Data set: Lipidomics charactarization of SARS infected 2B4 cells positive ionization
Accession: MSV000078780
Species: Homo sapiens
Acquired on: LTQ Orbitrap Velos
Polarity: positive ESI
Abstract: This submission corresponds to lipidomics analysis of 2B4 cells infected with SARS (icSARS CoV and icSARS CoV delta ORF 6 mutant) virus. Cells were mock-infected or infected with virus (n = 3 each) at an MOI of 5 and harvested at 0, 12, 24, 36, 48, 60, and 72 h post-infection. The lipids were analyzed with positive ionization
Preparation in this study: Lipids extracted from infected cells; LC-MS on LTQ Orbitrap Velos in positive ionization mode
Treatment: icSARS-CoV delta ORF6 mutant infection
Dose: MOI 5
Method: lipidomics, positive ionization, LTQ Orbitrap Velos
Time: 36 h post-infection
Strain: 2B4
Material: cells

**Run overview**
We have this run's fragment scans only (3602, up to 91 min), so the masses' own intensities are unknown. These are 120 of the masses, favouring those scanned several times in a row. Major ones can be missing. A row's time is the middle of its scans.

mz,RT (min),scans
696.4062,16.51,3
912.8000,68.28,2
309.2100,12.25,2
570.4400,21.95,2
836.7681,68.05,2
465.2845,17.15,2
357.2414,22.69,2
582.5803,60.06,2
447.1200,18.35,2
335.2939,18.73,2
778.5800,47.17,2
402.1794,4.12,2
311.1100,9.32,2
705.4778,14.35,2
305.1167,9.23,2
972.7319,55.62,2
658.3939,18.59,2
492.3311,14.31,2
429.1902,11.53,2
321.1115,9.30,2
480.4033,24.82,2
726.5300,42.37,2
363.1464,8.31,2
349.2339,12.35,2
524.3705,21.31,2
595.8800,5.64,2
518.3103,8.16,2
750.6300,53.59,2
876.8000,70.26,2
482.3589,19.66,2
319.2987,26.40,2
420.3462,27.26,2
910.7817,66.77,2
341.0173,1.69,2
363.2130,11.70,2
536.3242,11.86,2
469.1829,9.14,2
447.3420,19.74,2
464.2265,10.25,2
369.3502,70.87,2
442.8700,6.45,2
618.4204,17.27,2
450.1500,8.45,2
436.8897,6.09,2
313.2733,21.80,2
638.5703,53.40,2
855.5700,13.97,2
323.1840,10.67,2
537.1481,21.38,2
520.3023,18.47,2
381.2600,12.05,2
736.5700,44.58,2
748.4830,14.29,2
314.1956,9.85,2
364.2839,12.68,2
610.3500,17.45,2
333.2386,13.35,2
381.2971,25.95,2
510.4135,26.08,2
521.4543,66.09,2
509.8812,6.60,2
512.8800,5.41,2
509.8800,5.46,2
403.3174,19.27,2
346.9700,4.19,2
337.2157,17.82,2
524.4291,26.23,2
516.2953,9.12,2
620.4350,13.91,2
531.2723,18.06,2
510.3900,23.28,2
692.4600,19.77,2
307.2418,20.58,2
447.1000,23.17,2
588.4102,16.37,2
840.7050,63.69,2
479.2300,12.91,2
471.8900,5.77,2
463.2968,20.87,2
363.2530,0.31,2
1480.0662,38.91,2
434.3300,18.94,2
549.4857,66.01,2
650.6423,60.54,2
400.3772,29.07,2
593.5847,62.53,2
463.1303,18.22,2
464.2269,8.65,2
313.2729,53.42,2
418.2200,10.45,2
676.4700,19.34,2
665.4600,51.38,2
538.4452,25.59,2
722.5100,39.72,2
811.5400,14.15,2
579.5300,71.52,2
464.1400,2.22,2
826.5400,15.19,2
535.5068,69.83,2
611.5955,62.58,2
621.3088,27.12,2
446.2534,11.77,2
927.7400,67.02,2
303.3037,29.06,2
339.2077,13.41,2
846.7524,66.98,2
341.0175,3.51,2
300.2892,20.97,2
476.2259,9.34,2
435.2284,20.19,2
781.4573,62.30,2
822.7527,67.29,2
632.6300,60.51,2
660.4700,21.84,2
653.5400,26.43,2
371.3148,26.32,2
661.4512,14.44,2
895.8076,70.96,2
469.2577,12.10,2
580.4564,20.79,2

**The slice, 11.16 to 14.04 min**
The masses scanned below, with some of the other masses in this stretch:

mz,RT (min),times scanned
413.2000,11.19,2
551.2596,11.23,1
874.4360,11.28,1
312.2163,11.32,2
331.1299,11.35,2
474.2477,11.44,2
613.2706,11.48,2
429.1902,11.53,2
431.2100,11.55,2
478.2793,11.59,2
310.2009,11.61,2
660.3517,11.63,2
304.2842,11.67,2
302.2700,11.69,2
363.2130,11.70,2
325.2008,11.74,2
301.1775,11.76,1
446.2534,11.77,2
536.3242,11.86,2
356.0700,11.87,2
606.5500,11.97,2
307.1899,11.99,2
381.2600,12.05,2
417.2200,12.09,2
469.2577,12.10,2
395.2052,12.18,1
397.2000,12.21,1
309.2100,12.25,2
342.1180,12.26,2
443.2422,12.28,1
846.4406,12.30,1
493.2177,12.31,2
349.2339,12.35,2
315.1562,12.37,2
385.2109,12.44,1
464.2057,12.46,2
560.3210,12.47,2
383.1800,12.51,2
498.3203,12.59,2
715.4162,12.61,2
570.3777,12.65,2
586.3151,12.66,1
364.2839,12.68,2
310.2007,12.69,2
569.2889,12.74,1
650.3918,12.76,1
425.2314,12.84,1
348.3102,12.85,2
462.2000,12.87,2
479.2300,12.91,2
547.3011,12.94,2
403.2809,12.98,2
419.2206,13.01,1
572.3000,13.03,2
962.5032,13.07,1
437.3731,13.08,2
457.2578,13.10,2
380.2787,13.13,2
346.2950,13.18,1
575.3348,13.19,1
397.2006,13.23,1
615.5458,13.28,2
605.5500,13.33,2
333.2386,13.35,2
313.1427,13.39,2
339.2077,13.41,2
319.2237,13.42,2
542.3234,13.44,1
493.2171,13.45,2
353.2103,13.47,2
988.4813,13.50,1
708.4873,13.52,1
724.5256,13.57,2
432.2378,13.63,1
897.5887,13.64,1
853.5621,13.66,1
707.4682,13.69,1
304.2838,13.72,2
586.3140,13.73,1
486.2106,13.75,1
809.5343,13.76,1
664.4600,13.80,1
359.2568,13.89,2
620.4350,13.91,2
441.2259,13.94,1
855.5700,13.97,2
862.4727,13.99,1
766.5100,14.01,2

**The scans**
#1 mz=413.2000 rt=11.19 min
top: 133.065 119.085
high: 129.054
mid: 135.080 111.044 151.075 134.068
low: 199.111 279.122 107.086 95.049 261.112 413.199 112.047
Formula candidates: C17H33O11+ 0.77. The first would be C17H32O11 as [M+H]+. Assuming C17H33O11+: assigned ions: 151.075 C9H11O2+, 135.080 C9H11O+, 133.065 C9H9O+, 129.054 C6H9O3+, 119.085 C9H11+, 111.044 C6H7O2+. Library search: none.

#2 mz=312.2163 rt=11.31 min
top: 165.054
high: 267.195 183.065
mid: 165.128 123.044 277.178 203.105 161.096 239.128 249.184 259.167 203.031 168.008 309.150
C17H30NO4+; most likely C17H26O4 as [M+NH4]+. No structure assigned. Estimated probability 0.87.
Peak assignments:
123.044 = C7H7O2+ (loss of C10H23NO2)
161.096 = C11H13O+
165.054 = C9H9O3+
165.128 = C11H17O+ (loss of C6H13NO3)
183.065 = C9H11O4+ (loss of C8H19N)
239.128 = C13H19O4+ (loss of C4H11N)
249.184 = C16H25O2+ (loss of CH5NO2)
267.195 = C16H27O3+ (loss of CH3NO)

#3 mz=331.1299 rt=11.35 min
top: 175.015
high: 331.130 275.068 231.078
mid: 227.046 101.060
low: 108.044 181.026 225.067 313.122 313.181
Best ion formula, uncertain: C15H24O6P+. Estimated probability 0.50.
Ranked candidates for C15H23O6P [M+H]+:
15% CCCCOP(=O)(OCC1(CO)COC1)Oc1ccccc1 (in silico)
85% other
Peak assignments:
101.060 = C5H9O2+
175.015 = C6H8O4P+ (loss of C9H16O2)
227.046 = C10H12O4P+ (loss of C5H12O2)
231.078 = C10H16O4P+ (loss of C5H8O2)
275.068 = C11H16O6P+ (loss of C4H8)
331.130 = precursor

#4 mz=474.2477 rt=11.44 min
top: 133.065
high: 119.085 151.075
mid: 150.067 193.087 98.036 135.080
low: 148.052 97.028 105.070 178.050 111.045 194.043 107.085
Best ion formula, uncertain: C26H36NO7+. A better scan would help confirm this. Estimated probability 0.71.
Peak assignments:
119.085 = C9H11+
133.065 = C9H9O+
135.080 = C9H11O+
150.067 = C9H10O2+•
151.075 = C9H11O2+
193.087 = C11H13O3+

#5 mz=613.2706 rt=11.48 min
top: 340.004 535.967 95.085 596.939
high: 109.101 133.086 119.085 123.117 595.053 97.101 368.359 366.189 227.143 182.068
Low-mass fragments fit 133.086 C6H13O3+, 123.117 C9H15+, 119.085 C9H11+, 109.101 C8H13+, 97.101 C7H13+, 95.085 C7H11+. No formula scored well. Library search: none.

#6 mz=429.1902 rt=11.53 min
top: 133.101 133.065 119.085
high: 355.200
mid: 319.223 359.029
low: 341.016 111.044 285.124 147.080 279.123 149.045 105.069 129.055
Best ion formula, uncertain: C24H29O7+. Estimated probability 0.64.
Peak assignments:
119.085 = C9H11+
133.065 = C9H9O+
133.101 = C10H13+

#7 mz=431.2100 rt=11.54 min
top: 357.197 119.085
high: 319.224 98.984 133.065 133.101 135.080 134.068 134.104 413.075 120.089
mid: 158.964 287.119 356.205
Low-mass fragments fit 133.101 C10H13+, 119.085 C9H11+. No formula scored well. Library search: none.

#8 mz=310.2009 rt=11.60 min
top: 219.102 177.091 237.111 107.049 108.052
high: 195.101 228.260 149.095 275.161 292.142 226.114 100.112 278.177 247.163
Ion formula C17H28NO4+; adduct and structure open.

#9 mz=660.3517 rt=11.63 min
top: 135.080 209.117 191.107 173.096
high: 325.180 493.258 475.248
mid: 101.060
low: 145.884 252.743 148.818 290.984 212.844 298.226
Likely CC(C)(c1ccc(OCC(O)CO)cc1)c1ccc(OCC(O)COc2ccc(C(C)(C)c3ccc(OCC4CO4)cc3)cc2)cc1 (C39H46O8, [M+NH4]+). Estimated probability 0.77. Class: Benzene and substituted derivatives.
Ranked candidates for C39H46O8 [M+NH4]+:
77% CC(C)(c1ccc(OCC(O)CO)cc1)c1ccc(OCC(O)COc2ccc(C(C)(C)c3ccc(OCC4CO4)cc3)cc2)cc1
23% other
Peak assignments:
101.060 = C5H9O2+
135.080 = C9H11O+
173.096 = C12H13O+
191.107 = C12H15O2+
209.117 = C12H17O3+
325.180 = C21H25O3+
475.248 = C30H35O5+ (loss of C9H15NO3)
493.258 = C30H37O6+ (loss of C9H13NO2)

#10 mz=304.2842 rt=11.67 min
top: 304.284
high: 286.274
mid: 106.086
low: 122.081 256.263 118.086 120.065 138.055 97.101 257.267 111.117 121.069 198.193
[M+H]+ of C17H37NO3; a weak lead is N,N-bis(2-hydroxyethyl)tridecan-1-amine oxide, CCCCCCCCCCCCC[N+]([O-])(CCO)CCO or something close to it. Estimated probability 0.68.
Peak assignments:
97.101 = C7H13+
106.086 = C4H12NO2+ (loss of C13H26O)
111.117 = C8H15+
118.086 = C5H12NO2+ (loss of C12H26O)
120.065 = C4H10NO3+ (loss of C13H28)
122.081 = C4H12NO3+ (loss of C13H26)
256.263 = C16H34NO+ (loss of CH4O2)
286.274 = C17H36NO2+ (loss of H2O)
304.284 = precursor

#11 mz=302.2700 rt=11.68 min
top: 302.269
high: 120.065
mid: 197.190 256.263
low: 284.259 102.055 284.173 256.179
Best ion formula, uncertain: C17H36NO3+. Estimated probability 0.78.
Peak assignments:
102.055 = C4H8NO2+
120.065 = C4H10NO3+ (loss of C13H26)
197.190 = C13H25O+ (loss of C4H11NO2)
256.263 = C16H34NO+ (loss of CH2O2)
284.259 = C17H34NO2+ (loss of H2O)
302.269 = precursor

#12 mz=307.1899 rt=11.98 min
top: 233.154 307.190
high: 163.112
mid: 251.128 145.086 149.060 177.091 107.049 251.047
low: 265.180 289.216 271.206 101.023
Ion formula C18H27O4+; adduct and structure open. Estimated probability 0.94.
Peak assignments:
107.049 = C7H7O+
145.086 = C7H13O3+ (loss of C11H14O)
149.060 = C9H9O2+ (loss of C9H18O2)
163.112 = C11H15O+ (loss of C7H12O3)
177.091 = C11H13O2+ (loss of C7H14O2)
233.154 = C15H21O2+ (loss of C3H6O2)
251.128 = C14H19O4+ (loss of C4H8)
307.190 = precursor

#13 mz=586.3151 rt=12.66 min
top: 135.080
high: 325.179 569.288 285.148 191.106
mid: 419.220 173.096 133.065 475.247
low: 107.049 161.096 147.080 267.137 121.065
[M+NH4]+ of C36H40O6; a weak lead is CC(C)(c1ccc(O)cc1)c1ccc(OCC(O)COc2ccc(C(C)(C)c3ccc(OCC4CO4)cc3)cc2)cc1 or something close to it. Estimated probability 0.50. Class: Benzene and substituted derivatives.
Ranked candidates for C36H40O6 [M+NH4]+:
22% CC(C)(c1ccc(O)cc1)c1ccc(OCC(O)COc2ccc(C(C)(C)c3ccc(OCC4CO4)cc3)cc2)cc1
22% CC1(C)c2ccc(cc2)OCC(O)COc2ccc(cc2)C(C)(C)c2ccc(cc2)OCC(O)COc2ccc1cc2
56% other
Peak assignments:
133.065 = C9H9O+
135.080 = C9H11O+
173.096 = C12H13O+
191.106 = C12H15O2+
285.148 = C18H21O3+
325.179 = C21H25O3+
419.220 = C27H31O4+ (loss of C9H13NO2)
475.247 = C30H35O5+ (loss of C6H9NO)
569.288 = C36H41O6+ (loss of NH3)

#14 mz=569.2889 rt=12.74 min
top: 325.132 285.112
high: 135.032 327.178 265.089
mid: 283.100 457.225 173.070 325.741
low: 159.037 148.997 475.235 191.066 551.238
Appears at about the same time as scan 13, and together they fit one molecule, C36H40O6, as [M+NH4]+ there and [M+H]+ here. So this ion is probably C36H41O6+.

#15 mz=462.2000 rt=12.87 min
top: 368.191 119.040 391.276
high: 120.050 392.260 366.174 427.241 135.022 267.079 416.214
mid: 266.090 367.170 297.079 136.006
Best ion formula, uncertain: C26H28N3O5+. A better scan would help confirm this. Much of the strong signal is not assigned to this ion.

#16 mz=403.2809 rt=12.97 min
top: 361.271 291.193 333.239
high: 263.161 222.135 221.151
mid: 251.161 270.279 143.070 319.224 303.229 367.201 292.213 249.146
Neutral losses: C2H2O to 361.271. Low-mass fragments fit 143.070 C7H11O3+. No formula scored well. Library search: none.

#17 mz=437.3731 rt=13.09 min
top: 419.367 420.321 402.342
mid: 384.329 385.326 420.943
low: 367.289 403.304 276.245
Best ion formula, uncertain: C26H49N2O3+. A better scan would help confirm this.

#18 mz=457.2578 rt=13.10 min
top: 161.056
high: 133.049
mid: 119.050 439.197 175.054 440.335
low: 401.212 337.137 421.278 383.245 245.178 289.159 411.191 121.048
Best ion formula, uncertain: C27H37O6+. A better scan would help confirm this. Much of the strong signal is not assigned to this ion.

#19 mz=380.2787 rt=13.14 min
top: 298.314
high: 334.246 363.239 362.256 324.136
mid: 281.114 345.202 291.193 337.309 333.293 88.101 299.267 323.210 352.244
Best ion formula, uncertain: C22H38NO4+. A better scan would help confirm this. Much of the strong signal is not assigned to this ion.

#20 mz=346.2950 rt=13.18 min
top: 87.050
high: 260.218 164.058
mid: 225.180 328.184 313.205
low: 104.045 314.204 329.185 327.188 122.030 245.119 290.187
Best ion formula, uncertain: C19H40NO4+. A better scan would help confirm this. Much of the strong signal is not assigned to this ion.

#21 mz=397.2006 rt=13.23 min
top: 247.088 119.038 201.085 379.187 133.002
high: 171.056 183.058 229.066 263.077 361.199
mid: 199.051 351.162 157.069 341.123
Best ion formula, uncertain: C24H29O5+. A better scan would help confirm this. Much of the strong signal is not assigned to this ion.

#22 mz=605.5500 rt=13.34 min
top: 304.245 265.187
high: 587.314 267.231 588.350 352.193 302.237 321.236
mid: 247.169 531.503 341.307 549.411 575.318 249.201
Ion formula C39H73O4+; adduct and structure open. A better scan would help confirm this. Much of the strong signal is not assigned to this ion.

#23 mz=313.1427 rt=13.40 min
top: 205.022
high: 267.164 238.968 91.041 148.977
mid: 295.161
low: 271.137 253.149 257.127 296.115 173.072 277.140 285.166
Ion formula C19H21O4+; adduct and structure open. A better scan would help confirm this. Much of the strong signal is not assigned to this ion.

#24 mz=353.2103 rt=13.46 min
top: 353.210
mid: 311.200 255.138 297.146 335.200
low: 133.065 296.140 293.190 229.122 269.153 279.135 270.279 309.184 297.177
Ion formula C23H29O3+; adduct and structure open. Estimated probability 0.97.
Peak assignments:
133.065 = C9H9O+
229.122 = C15H17O2+ (loss of C8H12O)
255.138 = C17H19O2+ (loss of C6H10O)
269.153 = C18H21O2+ (loss of C5H8O)
293.190 = C21H25O+ (loss of C2H4O2)
296.140 = C19H20O3+•
309.184 = C21H25O2+ (loss of C2H4O)
311.200 = C21H27O2+ (loss of C2H2O)
335.200 = C23H27O2+ (loss of H2O)
353.210 = precursor

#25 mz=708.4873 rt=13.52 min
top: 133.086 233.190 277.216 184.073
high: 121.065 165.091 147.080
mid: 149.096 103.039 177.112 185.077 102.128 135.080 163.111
Formula candidates: C36H70NO12+ 0.61. Assuming C36H70NO12+: fragments: 277.216 C18H29O2+, 233.190 C16H25O+, 177.112 C8H17O4+, 165.091 C10H13O2+, 163.111 C11H15O+, 149.096 C10H13O+, 147.080 C10H11O+, 135.080 C9H11O+, 133.086 C6H13O3+, 121.065 C8H9O+, 103.039 C4H7O3+. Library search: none.

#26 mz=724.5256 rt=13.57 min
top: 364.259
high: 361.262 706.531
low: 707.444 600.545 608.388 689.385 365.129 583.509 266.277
Best ion formula, uncertain: C41H75NO7P+. Estimated probability 0.89.
Peak assignments:
361.262 = C22H35NO3+•
364.259 = C18H39NO4P+

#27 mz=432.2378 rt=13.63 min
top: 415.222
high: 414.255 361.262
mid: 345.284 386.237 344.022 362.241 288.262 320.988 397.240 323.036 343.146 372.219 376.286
Best ion formula, uncertain: C24H34NO6+. A better scan would help confirm this. Much of the strong signal is not assigned to this ion.

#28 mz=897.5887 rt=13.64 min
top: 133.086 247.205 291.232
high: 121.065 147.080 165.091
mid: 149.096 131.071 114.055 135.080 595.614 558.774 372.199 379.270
Low-mass fragments fit 149.096 C10H13O+, 133.086 C6H13O3+, 131.071 C6H11O3+, 121.065 C8H9O+, 114.055 C5H8NO2+. No formula scored well. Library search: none.

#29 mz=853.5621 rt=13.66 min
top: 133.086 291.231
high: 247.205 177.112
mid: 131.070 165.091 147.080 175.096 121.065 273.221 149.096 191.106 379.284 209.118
Low-mass fragments fit 131.070 C6H11O3+, 121.065 C8H9O+. No formula scored well. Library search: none.

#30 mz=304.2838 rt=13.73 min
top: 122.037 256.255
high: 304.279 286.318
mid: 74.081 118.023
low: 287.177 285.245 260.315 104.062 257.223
Ion formula C17H38NO3+; adduct and structure open. A better scan would help confirm this.

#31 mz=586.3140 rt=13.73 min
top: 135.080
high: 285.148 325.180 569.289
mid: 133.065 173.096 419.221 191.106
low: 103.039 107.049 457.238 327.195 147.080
[M+NH4]+ of C36H40O6; a weak lead is CC(C)(c1ccc(O)cc1)c1ccc(OCC(O)COc2ccc(C(C)(C)c3ccc(OCC4CO4)cc3)cc2)cc1 or something close to it. Estimated probability 0.50. Class: Benzene and substituted derivatives.
Ranked candidates for C36H40O6 [M+NH4]+:
22% CC(C)(c1ccc(O)cc1)c1ccc(OCC(O)COc2ccc(C(C)(C)c3ccc(OCC4CO4)cc3)cc2)cc1
22% CC1(C)c2ccc(cc2)OCC(O)COc2ccc(cc2)C(C)(C)c2ccc(cc2)OCC(O)COc2ccc1cc2
56% other
Peak assignments:
133.065 = C9H9O+
135.080 = C9H11O+
173.096 = C12H13O+
191.106 = C12H15O2+
285.148 = C18H21O3+
325.180 = C21H25O3+
419.221 = C27H31O4+ (loss of C9H13NO2)
569.289 = C36H41O6+ (loss of NH3)

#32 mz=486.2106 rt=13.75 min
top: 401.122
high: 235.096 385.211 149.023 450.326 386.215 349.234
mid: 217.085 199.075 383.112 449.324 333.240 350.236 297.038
C26H32NO8+; most likely C26H28O8 as [M+NH4]+. No structure assigned. A better scan would help confirm this. Estimated probability 0.73.
Ranked candidates for C26H28O8 [M+NH4]+:
12% CC1(C)COC(=O)c2cccc(c2)C(=O)OCC(C)(C)COC(=O)c2cccc(c2)C(=O)OC1
11% CC1(C)COC(=O)c2ccc(cc2)C(=O)OCC(C)(C)COC(=O)c2ccc(cc2)C(=O)OC1
11% O=C1OCCCCCOC(=O)c2ccc(cc2)C(=O)OCCCCCOC(=O)c2ccc1cc2
3% CC1(C)COC(=O)c2ccccc2C(=O)OCC(C)(C)COC(=O)c2ccccc2C(=O)OC1
63% other
Peak assignments:
149.023 = C8H5O3+
199.075 = C13H11O2+
217.085 = C13H13O3+
235.096 = C13H15O4+
297.038 = C16H9O6+ (loss of C10H23NO2)
383.112 = C21H19O7+ (loss of C5H13NO)
401.122 = C21H21O8+ (loss of C5H11N)

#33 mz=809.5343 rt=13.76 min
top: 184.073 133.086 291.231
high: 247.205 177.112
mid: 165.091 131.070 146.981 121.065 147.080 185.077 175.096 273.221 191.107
Low-mass fragments fit 133.086 C6H13O3+, 131.070 C6H11O3+, 121.065 C8H9O+. No formula scored well. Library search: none.

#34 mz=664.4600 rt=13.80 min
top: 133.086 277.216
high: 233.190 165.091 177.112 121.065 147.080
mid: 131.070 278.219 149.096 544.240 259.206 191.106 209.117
C34H66NO11+; most likely C34H62O11 as [M+NH4]+. No structure assigned. Estimated probability 0.96. Class: Benzene and substituted derivatives.
Ranked candidates for C34H62O11 [M+NH4]+:
47% Oxtoxynol-10, CC(C)(C)CC(C)(C)c1ccc(OCCOCCOCCOCCOCCOCCOCCOCCOCCOCCO)cc1
9% CCCCCCCCc1ccc(OCCOCCOCCOCCOCCOCCOCCOCCOCCOCCO)cc1
3% CCCCCC(C)(C)c1ccc(OCCOCCOCCOCCOCCOCCOCCOCCOCCOCCO)cc1
41% other
Peak assignments:
121.065 = C8H9O+
131.070 = C6H11O3+
133.086 = C6H13O3+
147.080 = C10H11O+
149.096 = C10H13O+
165.091 = C10H13O2+
177.112 = C8H17O4+
191.106 = C12H15O2+
209.117 = C12H17O3+
233.190 = C16H25O+
259.206 = C18H27O+
277.216 = C18H29O2+

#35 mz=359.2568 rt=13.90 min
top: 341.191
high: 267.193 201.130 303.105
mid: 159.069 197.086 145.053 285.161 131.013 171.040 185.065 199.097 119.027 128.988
Best ion formula, uncertain: C23H35O3+. Much of the strong signal is not assigned to this ion.

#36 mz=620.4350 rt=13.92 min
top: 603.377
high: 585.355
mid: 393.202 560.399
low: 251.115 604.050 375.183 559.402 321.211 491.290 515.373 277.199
Ion formula C32H62NO10+; adduct and structure open. A better scan would help confirm this. Much of the strong signal is not assigned to this ion.

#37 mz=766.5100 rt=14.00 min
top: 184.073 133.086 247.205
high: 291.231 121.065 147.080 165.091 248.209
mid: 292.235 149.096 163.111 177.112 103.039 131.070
Low-mass fragments fit 149.096 C10H13O+, 133.086 C6H13O3+, 131.070 C6H11O3+, 121.065 C8H9O+, 103.039 C4H7O3+. No formula scored well. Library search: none.

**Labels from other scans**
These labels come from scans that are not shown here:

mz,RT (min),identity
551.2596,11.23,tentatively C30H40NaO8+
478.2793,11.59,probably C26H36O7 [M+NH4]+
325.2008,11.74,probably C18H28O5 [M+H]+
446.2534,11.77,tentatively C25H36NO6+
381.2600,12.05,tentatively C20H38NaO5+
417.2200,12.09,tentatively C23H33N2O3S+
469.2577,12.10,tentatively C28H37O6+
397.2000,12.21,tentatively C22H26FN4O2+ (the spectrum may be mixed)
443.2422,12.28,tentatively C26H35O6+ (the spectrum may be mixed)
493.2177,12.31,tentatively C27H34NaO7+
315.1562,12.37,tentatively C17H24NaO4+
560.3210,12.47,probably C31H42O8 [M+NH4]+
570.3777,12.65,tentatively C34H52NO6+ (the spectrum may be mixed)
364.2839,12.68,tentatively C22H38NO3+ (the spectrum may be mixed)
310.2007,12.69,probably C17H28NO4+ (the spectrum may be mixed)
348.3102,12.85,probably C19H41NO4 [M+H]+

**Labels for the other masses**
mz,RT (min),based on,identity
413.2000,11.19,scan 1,unassigned
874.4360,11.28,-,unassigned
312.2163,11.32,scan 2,probably C17H26O4 [M+NH4]+
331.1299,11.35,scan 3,tentatively C15H24O6P+
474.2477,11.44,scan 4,tentatively C26H36NO7+
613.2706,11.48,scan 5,unassigned
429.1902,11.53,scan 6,tentatively C24H29O7+
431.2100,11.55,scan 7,unassigned
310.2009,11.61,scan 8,probably C17H28NO4+
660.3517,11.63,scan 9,"likely CC(C)(c1ccc(OCC(O)CO)cc1)c1ccc(OCC(O)COc2ccc(C(C)(C)c3ccc(OCC4CO4)cc3)cc2)cc1, C39H46O8 [M+NH4]+, usually a lab contaminant"
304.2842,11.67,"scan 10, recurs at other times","tentatively N,N-bis(2-hydroxyethyl)tridecan-1-amine oxide or an isomer, C17H37NO3 [M+H]+, usually a lab contaminant (perhaps background, or a peak's tail)"
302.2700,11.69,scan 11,tentatively C17H36NO3+
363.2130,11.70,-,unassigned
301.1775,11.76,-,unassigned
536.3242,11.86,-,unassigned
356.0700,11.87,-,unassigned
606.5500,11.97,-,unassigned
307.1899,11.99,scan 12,C18H27O4+
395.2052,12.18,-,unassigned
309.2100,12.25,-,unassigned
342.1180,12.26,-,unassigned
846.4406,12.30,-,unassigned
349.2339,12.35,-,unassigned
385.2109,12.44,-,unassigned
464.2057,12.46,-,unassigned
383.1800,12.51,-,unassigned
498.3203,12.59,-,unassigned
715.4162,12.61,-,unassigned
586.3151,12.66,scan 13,"tentatively CC(C)(c1ccc(O)cc1)c1ccc(OCC(O)COc2ccc(C(C)(C)c3ccc(OCC4CO4)cc3)cc2)cc1 or an isomer, C36H40O6 [M+NH4]+, usually a lab contaminant"
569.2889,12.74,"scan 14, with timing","probably [M+H]+ of the molecule that gives 586.3151 (C36H40O6), usually a lab contaminant"
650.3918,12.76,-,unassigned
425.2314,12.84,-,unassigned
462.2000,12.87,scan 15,tentatively C26H28N3O5+ (the spectrum may be mixed)
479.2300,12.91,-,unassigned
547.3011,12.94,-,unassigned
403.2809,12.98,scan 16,unassigned
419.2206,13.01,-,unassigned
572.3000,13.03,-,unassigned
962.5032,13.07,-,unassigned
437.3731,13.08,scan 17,tentatively C26H49N2O3+
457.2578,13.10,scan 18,tentatively C27H37O6+ (the spectrum may be mixed)
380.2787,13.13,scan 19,tentatively C22H38NO4+ (the spectrum may be mixed)
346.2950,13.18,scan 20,tentatively C19H40NO4+ (the spectrum may be mixed)
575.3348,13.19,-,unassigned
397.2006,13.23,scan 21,tentatively C24H29O5+ (the spectrum may be mixed)
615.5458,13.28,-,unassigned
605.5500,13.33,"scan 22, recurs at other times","probably C39H73O4+ (the spectrum may be mixed) (perhaps background, or a peak's tail)"
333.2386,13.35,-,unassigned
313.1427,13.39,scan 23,probably C19H21O4+ (the spectrum may be mixed)
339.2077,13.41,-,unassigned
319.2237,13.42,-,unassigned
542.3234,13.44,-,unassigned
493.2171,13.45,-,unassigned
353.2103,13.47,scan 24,C23H29O3+
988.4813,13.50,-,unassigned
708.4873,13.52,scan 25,unassigned
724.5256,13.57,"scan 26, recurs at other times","tentatively C41H75NO7P+ (perhaps background, or a peak's tail)"
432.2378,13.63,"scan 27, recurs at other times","tentatively C24H34NO6+ (the spectrum may be mixed) (perhaps background, or a peak's tail)"
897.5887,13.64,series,"probably a PEG-type polymer or detergent, one of a series with steps of C2H4O"
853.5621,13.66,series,"probably a PEG-type polymer or detergent, one of a series with steps of C2H4O"
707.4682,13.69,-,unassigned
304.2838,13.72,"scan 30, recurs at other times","probably C17H38NO3+ (perhaps background, or a peak's tail)"
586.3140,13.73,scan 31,"tentatively CC(C)(c1ccc(O)cc1)c1ccc(OCC(O)COc2ccc(C(C)(C)c3ccc(OCC4CO4)cc3)cc2)cc1 or an isomer, C36H40O6 [M+NH4]+, usually a lab contaminant"
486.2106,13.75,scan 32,probably C26H28O8 [M+NH4]+
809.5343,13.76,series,"probably a PEG-type polymer or detergent, one of a series with steps of C2H4O"
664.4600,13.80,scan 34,probably C34H62O11 [M+NH4]+
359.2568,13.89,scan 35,tentatively C23H35O3+ (the spectrum may be mixed)
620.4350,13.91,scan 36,probably C32H62NO10+ (the spectrum may be mixed)
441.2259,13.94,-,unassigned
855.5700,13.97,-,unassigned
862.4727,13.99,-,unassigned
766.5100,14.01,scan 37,unassigned

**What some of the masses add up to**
- At 12.66 min, 2 masses probably come from one molecule, tentatively CC(C)(c1ccc(O)cc1)c1ccc(OCC(O)COc2ccc(C(C)(C)c3ccc(OCC4CO4)cc3)cc2)cc1 or an isomer (C36H40O6), usually a lab contaminant: 586.3151 [M+NH4]+ and 569.2889 [M+H]+.